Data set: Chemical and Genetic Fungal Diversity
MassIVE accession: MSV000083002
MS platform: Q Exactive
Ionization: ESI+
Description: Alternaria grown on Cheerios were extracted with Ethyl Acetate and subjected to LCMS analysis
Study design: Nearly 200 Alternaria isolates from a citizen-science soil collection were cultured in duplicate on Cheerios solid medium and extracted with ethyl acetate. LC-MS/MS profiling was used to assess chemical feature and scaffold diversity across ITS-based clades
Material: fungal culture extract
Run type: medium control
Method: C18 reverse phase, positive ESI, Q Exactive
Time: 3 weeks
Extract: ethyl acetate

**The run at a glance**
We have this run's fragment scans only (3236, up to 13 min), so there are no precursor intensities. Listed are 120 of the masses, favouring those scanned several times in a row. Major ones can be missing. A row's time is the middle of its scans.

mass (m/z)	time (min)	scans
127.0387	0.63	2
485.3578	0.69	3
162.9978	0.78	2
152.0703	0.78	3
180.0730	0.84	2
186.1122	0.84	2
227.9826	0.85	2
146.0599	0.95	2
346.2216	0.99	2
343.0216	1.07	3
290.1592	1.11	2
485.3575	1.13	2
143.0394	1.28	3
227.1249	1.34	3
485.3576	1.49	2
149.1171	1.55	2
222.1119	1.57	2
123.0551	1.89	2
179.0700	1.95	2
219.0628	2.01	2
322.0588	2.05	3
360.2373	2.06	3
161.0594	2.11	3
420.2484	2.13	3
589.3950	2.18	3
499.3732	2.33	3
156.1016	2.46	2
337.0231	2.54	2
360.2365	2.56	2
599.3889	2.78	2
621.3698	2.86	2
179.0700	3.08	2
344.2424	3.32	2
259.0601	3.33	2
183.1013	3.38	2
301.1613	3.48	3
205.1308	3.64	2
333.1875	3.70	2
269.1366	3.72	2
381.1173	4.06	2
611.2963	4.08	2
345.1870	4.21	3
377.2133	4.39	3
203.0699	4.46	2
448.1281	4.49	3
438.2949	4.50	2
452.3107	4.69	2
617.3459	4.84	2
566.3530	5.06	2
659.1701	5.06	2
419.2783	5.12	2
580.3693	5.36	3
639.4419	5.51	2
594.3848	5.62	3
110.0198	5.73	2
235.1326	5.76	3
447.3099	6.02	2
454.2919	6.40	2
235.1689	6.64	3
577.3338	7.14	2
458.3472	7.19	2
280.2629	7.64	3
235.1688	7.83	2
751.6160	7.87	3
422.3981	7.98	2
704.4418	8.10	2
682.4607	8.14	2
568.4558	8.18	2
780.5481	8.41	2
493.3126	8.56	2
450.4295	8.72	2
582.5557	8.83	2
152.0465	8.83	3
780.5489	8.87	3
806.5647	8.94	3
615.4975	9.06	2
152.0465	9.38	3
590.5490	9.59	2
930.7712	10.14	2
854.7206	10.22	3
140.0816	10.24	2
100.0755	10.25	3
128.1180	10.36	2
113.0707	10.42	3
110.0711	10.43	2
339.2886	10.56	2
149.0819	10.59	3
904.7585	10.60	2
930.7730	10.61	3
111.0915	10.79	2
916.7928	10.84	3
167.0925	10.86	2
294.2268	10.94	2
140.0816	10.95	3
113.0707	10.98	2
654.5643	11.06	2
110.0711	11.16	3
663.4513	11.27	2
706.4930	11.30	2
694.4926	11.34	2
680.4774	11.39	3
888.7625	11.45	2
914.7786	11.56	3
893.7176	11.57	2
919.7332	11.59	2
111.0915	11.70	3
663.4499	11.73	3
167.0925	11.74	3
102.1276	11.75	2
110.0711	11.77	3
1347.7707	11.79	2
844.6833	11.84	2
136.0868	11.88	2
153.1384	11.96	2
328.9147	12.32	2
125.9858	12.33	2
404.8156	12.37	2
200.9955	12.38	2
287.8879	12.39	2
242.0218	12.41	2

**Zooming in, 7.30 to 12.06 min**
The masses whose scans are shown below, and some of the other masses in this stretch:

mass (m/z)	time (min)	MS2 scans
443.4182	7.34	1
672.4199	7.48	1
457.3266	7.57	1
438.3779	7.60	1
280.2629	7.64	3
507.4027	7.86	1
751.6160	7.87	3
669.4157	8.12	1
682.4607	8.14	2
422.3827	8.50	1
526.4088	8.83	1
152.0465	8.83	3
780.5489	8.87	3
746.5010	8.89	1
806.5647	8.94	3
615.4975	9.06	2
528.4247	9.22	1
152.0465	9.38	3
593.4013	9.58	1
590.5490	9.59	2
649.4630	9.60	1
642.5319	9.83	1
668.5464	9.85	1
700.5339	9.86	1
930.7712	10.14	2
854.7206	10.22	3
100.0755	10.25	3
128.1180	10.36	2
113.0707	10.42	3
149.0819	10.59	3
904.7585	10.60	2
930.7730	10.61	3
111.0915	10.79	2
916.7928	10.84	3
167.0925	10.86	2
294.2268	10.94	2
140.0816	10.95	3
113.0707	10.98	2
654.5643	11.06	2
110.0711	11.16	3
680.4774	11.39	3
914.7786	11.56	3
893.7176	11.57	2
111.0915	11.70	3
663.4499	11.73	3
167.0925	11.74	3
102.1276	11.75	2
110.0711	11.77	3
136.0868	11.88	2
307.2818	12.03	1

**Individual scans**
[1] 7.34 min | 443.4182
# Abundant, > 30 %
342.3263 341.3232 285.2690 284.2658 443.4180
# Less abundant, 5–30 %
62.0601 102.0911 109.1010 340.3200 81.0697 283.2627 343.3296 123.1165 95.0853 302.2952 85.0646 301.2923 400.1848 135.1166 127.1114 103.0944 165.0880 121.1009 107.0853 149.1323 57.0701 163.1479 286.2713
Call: Small ions: 163.1479 C12H19+, 149.1323 C11H17+, 135.1166 C10H15+, 127.1114 C8H15O+, 123.1165 C9H15+, 121.1009 C9H13+, 109.1010 C8H13+, 107.0853 C8H11+, 102.0911 C5H12NO+, 95.0853 C7H11+, 85.0646 C5H9O+, 81.0697 C6H9+, 62.0601 C2H8NO+, 57.0701 C4H9+.

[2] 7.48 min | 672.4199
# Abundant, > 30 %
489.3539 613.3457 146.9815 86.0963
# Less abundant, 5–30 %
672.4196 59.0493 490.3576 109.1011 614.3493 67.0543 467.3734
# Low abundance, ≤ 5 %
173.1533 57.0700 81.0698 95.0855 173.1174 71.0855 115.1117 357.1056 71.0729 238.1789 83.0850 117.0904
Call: [M+Na]+ of PC 25:1;O, C33H64NO9P.
Annotated peaks:
57.0700 = C4H9+
59.0493 = C3H7O+
67.0543 = C5H7+
81.0698 = C6H9+
86.0963 = C5H12N+
109.1011 = C8H13+
146.9815 = C2H5NaO4P+
173.1533 = C10H21O2+
467.3734 = C28H51O5+
489.3539 = C28H50NaO5+
613.3457 = C30H55NaO9P+
672.4196 = C33H64NNaO9P+ (precursor)

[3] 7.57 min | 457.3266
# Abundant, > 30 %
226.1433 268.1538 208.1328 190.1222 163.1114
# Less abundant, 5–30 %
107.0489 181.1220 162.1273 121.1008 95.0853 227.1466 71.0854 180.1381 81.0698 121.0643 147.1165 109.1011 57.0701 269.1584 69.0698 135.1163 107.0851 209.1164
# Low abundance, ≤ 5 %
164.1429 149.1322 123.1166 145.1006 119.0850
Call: C24H45N2O6+ fits the precursor's mass; [M+H]+ of C24H44N2O6. Structure not assigned.
Annotated peaks:
57.0701 = C4H9+
69.0698 = C5H9+
71.0854 = C5H11+
81.0698 = C6H9+
95.0853 = C7H11+
107.0489 = C7H7O+
107.0851 = C8H11+
109.1011 = C8H13+
121.0643 = C8H9O+
121.1008 = C9H13+
123.1166 = C9H15+
135.1163 = C10H15+
147.1165 = C11H15+
149.1322 = C11H17+
162.1273 = C11H16N+
163.1114 = C11H15O+
164.1429 = C11H18N+
180.1381 = C11H18NO+
181.1220 = C11H17O2+
190.1222 = C12H16NO+
208.1328 = C12H18NO2+
209.1164 = C12H17O3+
226.1433 = C12H20NO3+
268.1538 = C14H22NO4+

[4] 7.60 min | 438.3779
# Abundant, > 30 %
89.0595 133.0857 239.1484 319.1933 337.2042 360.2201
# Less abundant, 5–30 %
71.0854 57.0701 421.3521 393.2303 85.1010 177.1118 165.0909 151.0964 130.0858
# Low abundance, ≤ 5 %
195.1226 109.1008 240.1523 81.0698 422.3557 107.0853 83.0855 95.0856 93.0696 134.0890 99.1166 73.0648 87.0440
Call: C23H52NO6+; most likely C23H48O6 as [M+NH4]+. No structure assigned. Likely class: Organooxygen compounds.
Chance of each structure for C23H48O6 [M+NH4]+:
2-[2-[2-[2-(2-tridecoxyethoxy)ethoxy]ethoxy]ethoxy]ethanol, CCCCCCCCCCCCCOCCOCCOCCOCCOCCO, p=14%
CCCCCCCCCCCC(C)OCCOCCOCCOCCOCCO (in silico), p=9%
CCCCCCCC(CCCCC)OCCOCCOCCOCCOCCO, p=3%
not listed, p=74%
Annotated peaks:
57.0701 = C4H9+
71.0854 = C5H11+
85.1010 = C6H13+
109.1008 = C8H13+
151.0964 = C6H15O4+
165.0909 = C10H13O2+
195.1226 = C8H19O5+
239.1484 = C10H23O6+
421.3521 = C23H49O6+

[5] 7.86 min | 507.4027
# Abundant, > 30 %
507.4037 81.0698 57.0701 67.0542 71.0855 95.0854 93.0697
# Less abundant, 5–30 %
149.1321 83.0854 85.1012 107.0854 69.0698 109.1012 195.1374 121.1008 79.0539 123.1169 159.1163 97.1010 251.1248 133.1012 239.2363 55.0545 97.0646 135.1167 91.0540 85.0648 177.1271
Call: Composition C31H55O5+; not identified further.
Annotated peaks:
55.0545 = C4H7+
57.0701 = C4H9+
67.0542 = C5H7+
69.0698 = C5H9+
71.0855 = C5H11+
79.0539 = C6H7+
81.0698 = C6H9+
83.0854 = C6H11+
85.0648 = C5H9O+
85.1012 = C6H13+
91.0540 = C7H7+
93.0697 = C7H9+
95.0854 = C7H11+
97.0646 = C6H9O+
97.1010 = C7H13+
107.0854 = C8H11+
109.1012 = C8H13+
121.1008 = C9H13+
123.1169 = C9H15+
133.1012 = C10H13+
135.1167 = C10H15+
149.1321 = C11H17+
159.1163 = C12H15+
177.1271 = C12H17O+
195.1374 = C12H19O2+
239.2363 = C16H31O+
507.4037 = C31H55O5+ (precursor)

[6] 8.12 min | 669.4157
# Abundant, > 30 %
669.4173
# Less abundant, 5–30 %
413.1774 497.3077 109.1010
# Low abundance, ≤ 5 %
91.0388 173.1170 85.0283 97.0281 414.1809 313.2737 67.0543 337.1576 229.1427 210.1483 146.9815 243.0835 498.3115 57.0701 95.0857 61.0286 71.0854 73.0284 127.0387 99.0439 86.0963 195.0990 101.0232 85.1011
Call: C34H62NaO11+; most likely C34H62O11 as [M+Na]+. No structure assigned.
Annotated peaks:
57.0701 = C4H9+
61.0286 = C2H5O2+
67.0543 = C5H7+
71.0854 = C5H11+
73.0284 = C3H5O2+
85.0283 = C4H5O2+
85.1011 = C6H13+
91.0388 = C3H7O3+
95.0857 = C7H11+
97.0281 = C5H5O2+
99.0439 = C5H7O2+
101.0232 = C4H5O3+
109.1010 = C8H13+
127.0387 = C6H7O3+
173.1170 = C9H17O3+
195.0990 = C9H16NaO3+
229.1427 = C12H21O4+
243.0835 = C9H16NaO6+
313.2737 = C19H37O3+
413.1774 = C18H30NaO9+
497.3077 = C25H46NaO8+
669.4173 = C34H62NaO11+ (precursor)

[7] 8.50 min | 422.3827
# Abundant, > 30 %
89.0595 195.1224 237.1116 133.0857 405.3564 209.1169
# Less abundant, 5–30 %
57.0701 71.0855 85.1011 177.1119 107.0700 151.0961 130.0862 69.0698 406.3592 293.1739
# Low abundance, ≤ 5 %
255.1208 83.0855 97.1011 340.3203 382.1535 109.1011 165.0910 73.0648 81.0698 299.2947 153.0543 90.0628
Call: C23H52NO5+; most likely C23H48O5 as [M+NH4]+. No structure assigned.
Chance of each structure for C23H48O5 [M+NH4]+:
2-[2-[2-(2-pentadecoxyethoxy)ethoxy]ethoxy]ethanol, CCCCCCCCCCCCCCCOCCOCCOCCOCCO, p=44%
not listed, p=56%
Annotated peaks:
57.0701 = C4H9+
69.0698 = C5H9+
71.0855 = C5H11+
85.1011 = C6H13+
107.0700 = C4H11O3+
151.0961 = C6H15O4+
195.1224 = C8H19O5+
405.3564 = C23H49O5+

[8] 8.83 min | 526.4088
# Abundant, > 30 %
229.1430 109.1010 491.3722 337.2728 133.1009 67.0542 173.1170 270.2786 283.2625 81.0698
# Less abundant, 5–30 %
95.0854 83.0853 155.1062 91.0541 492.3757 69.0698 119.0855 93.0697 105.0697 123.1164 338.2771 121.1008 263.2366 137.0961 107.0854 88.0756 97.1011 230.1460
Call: Composition C30H56NO6+; not identified further. Likely class: Glycerolipids.
Annotated peaks:
67.0542 = C5H7+
69.0698 = C5H9+
81.0698 = C6H9+
83.0853 = C6H11+
91.0541 = C7H7+
93.0697 = C7H9+
95.0854 = C7H11+
97.1011 = C7H13+
105.0697 = C8H9+
107.0854 = C8H11+
109.1010 = C8H13+
119.0855 = C9H11+
121.1008 = C9H13+
123.1164 = C9H15+
133.1009 = C10H13+
137.0961 = C9H13O+
155.1062 = C9H15O2+
173.1170 = C9H17O3+
229.1430 = C12H21O4+
263.2366 = C18H31O+
270.2786 = C17H36NO+
283.2625 = C18H35O2+
337.2728 = C21H37O3+
491.3722 = C30H51O5+

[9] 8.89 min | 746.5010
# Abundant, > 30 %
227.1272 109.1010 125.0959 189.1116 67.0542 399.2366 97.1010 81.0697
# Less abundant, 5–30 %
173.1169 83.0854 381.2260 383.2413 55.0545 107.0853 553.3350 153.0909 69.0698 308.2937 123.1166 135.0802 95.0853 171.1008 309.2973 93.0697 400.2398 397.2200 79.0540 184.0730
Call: C39H72NO12+; most likely C39H68O12 as [M+NH4]+. No structure assigned.
Annotated peaks:
55.0545 = C4H7+
67.0542 = C5H7+
69.0698 = C5H9+
79.0540 = C6H7+
81.0697 = C6H9+
83.0854 = C6H11+
93.0697 = C7H9+
95.0853 = C7H11+
97.1010 = C7H13+
107.0853 = C8H11+
109.1010 = C8H13+
123.1166 = C9H15+
125.0959 = C8H13O+
135.0802 = C9H11O+
153.0909 = C9H13O2+
171.1008 = C9H15O3+
173.1169 = C9H17O3+
189.1116 = C9H17O4+
227.1272 = C12H19O4+
308.2937 = C20H38NO+
381.2260 = C21H33O6+
383.2413 = C21H35O6+
397.2200 = C21H33O7+
399.2366 = C21H35O7+

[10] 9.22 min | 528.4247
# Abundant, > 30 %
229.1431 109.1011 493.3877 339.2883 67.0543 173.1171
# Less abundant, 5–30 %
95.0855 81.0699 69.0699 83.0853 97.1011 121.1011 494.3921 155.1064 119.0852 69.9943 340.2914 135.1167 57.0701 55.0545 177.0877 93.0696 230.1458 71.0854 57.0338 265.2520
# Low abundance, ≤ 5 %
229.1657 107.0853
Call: Composition C30H58NO6+; not identified further. Likely class: Glycerolipids.
Annotated peaks:
55.0545 = C4H7+
57.0338 = C3H5O+
57.0701 = C4H9+
67.0543 = C5H7+
69.0699 = C5H9+
71.0854 = C5H11+
81.0699 = C6H9+
83.0853 = C6H11+
93.0696 = C7H9+
95.0855 = C7H11+
97.1011 = C7H13+
109.1011 = C8H13+
119.0852 = C9H11+
121.1011 = C9H13+
135.1167 = C10H15+
155.1064 = C9H15O2+
173.1171 = C9H17O3+
229.1431 = C12H21O4+
265.2520 = C18H33O+
339.2883 = C21H39O3+
493.3877 = C30H53O5+

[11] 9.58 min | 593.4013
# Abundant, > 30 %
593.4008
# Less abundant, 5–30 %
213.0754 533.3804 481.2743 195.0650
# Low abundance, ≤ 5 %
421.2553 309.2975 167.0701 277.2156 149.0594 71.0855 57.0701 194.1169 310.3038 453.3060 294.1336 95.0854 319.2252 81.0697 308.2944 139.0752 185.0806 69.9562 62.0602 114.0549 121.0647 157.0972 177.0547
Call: C32H58NaO8+; most likely C32H58O8 as [M+Na]+. No structure assigned.
Chance of each structure for C32H58O8 [M+Na]+:
tris(2-ethylhexyl) 2-acetyloxypropane-1,2,3-tricarboxylate, CCCCC(CC)COC(=O)CC(CC(=O)OCC(CC)CCCC)(OC(C)=O)C(=O)OCC(CC)CCCC, p=27%
CC(=O)OC(CC(=O)OCCCCCC(C)C)(CC(=O)OCCCCCC(C)C)C(=O)OCCCCCC(C)C, p=10%
not listed, p=63%
Annotated peaks:
57.0701 = C4H9+
71.0855 = C5H11+
81.0697 = C6H9+
95.0854 = C7H11+
121.0647 = C8H9O+
139.0752 = C8H11O2+
149.0594 = C9H9O2+
167.0701 = C9H11O3+
177.0547 = C10H9O3+
185.0806 = C9H13O4+
195.0650 = C10H11O4+
213.0754 = C10H13O5+
277.2156 = C18H29O2+
319.2252 = C20H31O3+
421.2553 = C22H38NaO6+
533.3804 = C30H54NaO6+
593.4008 = C32H58NaO8+ (precursor)

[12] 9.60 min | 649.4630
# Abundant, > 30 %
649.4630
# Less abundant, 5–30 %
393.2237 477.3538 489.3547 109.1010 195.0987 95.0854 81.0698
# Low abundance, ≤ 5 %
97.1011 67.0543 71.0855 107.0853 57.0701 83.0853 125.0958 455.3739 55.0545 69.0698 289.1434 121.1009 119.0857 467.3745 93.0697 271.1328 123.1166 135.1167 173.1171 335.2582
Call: C36H66NaO8+; most likely C36H66O8 as [M+Na]+. No structure assigned.
Annotated peaks:
55.0545 = C4H7+
57.0701 = C4H9+
67.0543 = C5H7+
69.0698 = C5H9+
71.0855 = C5H11+
81.0698 = C6H9+
83.0853 = C6H11+
93.0697 = C7H9+
95.0854 = C7H11+
97.1011 = C7H13+
107.0853 = C8H11+
109.1010 = C8H13+
119.0857 = C9H11+
121.1009 = C9H13+
123.1166 = C9H15+
125.0958 = C8H13O+
135.1167 = C10H15+
173.1171 = C9H17O3+
195.0987 = C9H16NaO3+
271.1328 = C17H19O3+
289.1434 = C17H21O4+
335.2582 = C21H35O3+
393.2237 = C20H34NaO6+
455.3739 = C27H51O5+
477.3538 = C27H50NaO5+
489.3547 = C28H50NaO5+
649.4630 = C36H66NaO8+ (precursor)

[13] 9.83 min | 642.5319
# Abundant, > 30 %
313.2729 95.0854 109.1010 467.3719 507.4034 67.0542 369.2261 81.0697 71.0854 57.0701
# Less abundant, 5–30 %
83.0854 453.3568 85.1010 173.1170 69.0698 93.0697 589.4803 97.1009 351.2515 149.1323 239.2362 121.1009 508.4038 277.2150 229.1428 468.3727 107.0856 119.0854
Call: Ion formula probably C37H72NO7+.
Annotated peaks:
57.0701 = C4H9+
67.0542 = C5H7+
69.0698 = C5H9+
71.0854 = C5H11+
81.0697 = C6H9+
83.0854 = C6H11+
85.1010 = C6H13+
93.0697 = C7H9+
95.0854 = C7H11+
97.1009 = C7H13+
107.0856 = C8H11+
109.1010 = C8H13+
119.0854 = C9H11+
121.1009 = C9H13+
149.1323 = C11H17+
173.1170 = C9H17O3+
229.1428 = C12H21O4+
239.2362 = C16H31O+
277.2150 = C18H29O2+
313.2729 = C19H37O3+
351.2515 = C21H35O4+
453.3568 = C27H49O5+
467.3719 = C28H51O5+
589.4803 = C37H65O5+

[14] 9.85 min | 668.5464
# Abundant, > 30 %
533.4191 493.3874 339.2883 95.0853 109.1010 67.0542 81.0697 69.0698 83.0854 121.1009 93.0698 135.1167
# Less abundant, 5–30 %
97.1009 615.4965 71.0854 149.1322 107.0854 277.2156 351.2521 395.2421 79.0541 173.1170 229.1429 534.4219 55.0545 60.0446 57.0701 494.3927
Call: Ion formula probably C39H74NO7+.
Annotated peaks:
55.0545 = C4H7+
57.0701 = C4H9+
67.0542 = C5H7+
69.0698 = C5H9+
71.0854 = C5H11+
79.0541 = C6H7+
81.0697 = C6H9+
83.0854 = C6H11+
93.0698 = C7H9+
95.0853 = C7H11+
97.1009 = C7H13+
107.0854 = C8H11+
109.1010 = C8H13+
121.1009 = C9H13+
135.1167 = C10H15+
149.1322 = C11H17+
173.1170 = C9H17O3+
229.1429 = C12H21O4+
277.2156 = C18H29O2+
339.2883 = C21H39O3+
351.2521 = C21H35O4+
493.3874 = C30H53O5+
615.4965 = C39H67O5+

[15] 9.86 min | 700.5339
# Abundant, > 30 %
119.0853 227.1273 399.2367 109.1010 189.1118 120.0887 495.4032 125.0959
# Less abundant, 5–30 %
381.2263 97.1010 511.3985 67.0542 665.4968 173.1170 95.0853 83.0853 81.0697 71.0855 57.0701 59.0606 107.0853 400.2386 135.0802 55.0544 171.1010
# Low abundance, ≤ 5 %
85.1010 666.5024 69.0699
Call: Ion formula probably C39H74NO9+. Another ion of the same compound would help confirm this.
Annotated peaks:
55.0544 = C4H7+
57.0701 = C4H9+
67.0542 = C5H7+
69.0699 = C5H9+
71.0855 = C5H11+
81.0697 = C6H9+
83.0853 = C6H11+
85.1010 = C6H13+
95.0853 = C7H11+
97.1010 = C7H13+
107.0853 = C8H11+
109.1010 = C8H13+
119.0853 = C9H11+
125.0959 = C8H13O+
135.0802 = C9H11O+
171.1010 = C9H15O3+
173.1170 = C9H17O3+
189.1118 = C9H17O4+
227.1273 = C12H19O4+
381.2263 = C21H33O6+
399.2367 = C21H35O7+
495.4032 = C30H55O5+
511.3985 = C30H55O6+
665.4968 = C39H69O8+

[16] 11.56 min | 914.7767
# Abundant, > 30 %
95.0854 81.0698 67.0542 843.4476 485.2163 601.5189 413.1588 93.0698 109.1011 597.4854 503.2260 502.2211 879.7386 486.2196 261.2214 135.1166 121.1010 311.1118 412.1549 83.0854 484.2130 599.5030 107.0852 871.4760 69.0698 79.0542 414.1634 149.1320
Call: Composition C57H104NO7+; not identified further.
Annotated peaks:
67.0542 = C5H7+
69.0698 = C5H9+
79.0542 = C6H7+
81.0698 = C6H9+
83.0854 = C6H11+
93.0698 = C7H9+
95.0854 = C7H11+
107.0852 = C8H11+
109.1011 = C8H13+
121.1010 = C9H13+
135.1166 = C10H15+
149.1320 = C11H17+
261.2214 = C18H29O+
311.1118 = C15H19O7+
597.4854 = C39H65O4+
599.5030 = C39H67O4+
601.5189 = C39H69O4+

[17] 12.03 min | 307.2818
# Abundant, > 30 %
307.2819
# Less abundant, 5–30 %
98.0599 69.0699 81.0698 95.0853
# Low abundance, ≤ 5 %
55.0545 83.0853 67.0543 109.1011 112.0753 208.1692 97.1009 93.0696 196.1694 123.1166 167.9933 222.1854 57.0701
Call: Small ions: 98.0599 C5H8NO+, 97.1009 C7H13+, 95.0853 C7H11+, 93.0696 C7H9+, 83.0853 C6H11+, 81.0698 C6H9+, 69.0699 C5H9+, 67.0543 C5H7+, 57.0701 C4H9+, 55.0545 C4H7+.

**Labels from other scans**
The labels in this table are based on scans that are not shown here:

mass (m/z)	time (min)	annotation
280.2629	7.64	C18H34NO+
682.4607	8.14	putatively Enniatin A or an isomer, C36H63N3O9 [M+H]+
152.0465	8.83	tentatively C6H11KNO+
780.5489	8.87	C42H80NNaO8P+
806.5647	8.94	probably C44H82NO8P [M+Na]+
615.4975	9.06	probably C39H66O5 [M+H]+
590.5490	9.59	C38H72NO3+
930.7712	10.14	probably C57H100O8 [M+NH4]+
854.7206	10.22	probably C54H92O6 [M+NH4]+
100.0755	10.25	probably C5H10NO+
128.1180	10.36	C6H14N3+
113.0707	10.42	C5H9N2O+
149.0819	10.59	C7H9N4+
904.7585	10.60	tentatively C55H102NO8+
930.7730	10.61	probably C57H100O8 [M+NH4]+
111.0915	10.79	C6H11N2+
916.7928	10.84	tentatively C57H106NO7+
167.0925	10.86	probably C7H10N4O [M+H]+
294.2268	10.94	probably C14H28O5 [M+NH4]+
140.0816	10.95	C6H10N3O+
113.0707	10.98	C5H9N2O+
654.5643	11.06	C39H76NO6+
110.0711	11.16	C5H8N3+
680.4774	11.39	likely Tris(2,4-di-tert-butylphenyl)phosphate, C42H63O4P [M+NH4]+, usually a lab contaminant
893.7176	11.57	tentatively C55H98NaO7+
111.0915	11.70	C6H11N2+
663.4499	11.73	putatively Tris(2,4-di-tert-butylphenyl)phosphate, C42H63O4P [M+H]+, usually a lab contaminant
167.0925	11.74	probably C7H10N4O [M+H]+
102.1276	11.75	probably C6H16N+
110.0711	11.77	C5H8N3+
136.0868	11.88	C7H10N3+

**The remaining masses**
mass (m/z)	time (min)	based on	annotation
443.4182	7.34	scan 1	no label
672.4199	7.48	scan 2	PC 25:1;O, C33H64NO9P [M+Na]+
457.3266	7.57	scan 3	probably C24H44N2O6 [M+H]+
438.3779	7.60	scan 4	probably C23H48O6 [M+NH4]+
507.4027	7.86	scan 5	C31H55O5+
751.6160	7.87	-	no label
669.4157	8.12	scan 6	probably C34H62O11 [M+Na]+
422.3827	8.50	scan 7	probably C23H48O5 [M+NH4]+
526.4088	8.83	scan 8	C30H56NO6+
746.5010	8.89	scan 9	probably C39H68O12 [M+NH4]+
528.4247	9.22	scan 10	C30H58NO6+
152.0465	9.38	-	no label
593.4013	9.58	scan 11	probably C32H58O8 [M+Na]+
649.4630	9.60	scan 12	probably C36H66O8 [M+Na]+
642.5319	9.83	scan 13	tentatively C37H72NO7+
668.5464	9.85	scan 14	tentatively C39H74NO7+
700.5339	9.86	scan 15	tentatively C39H74NO9+
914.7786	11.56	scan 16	C57H104NO7+
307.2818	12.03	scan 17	no label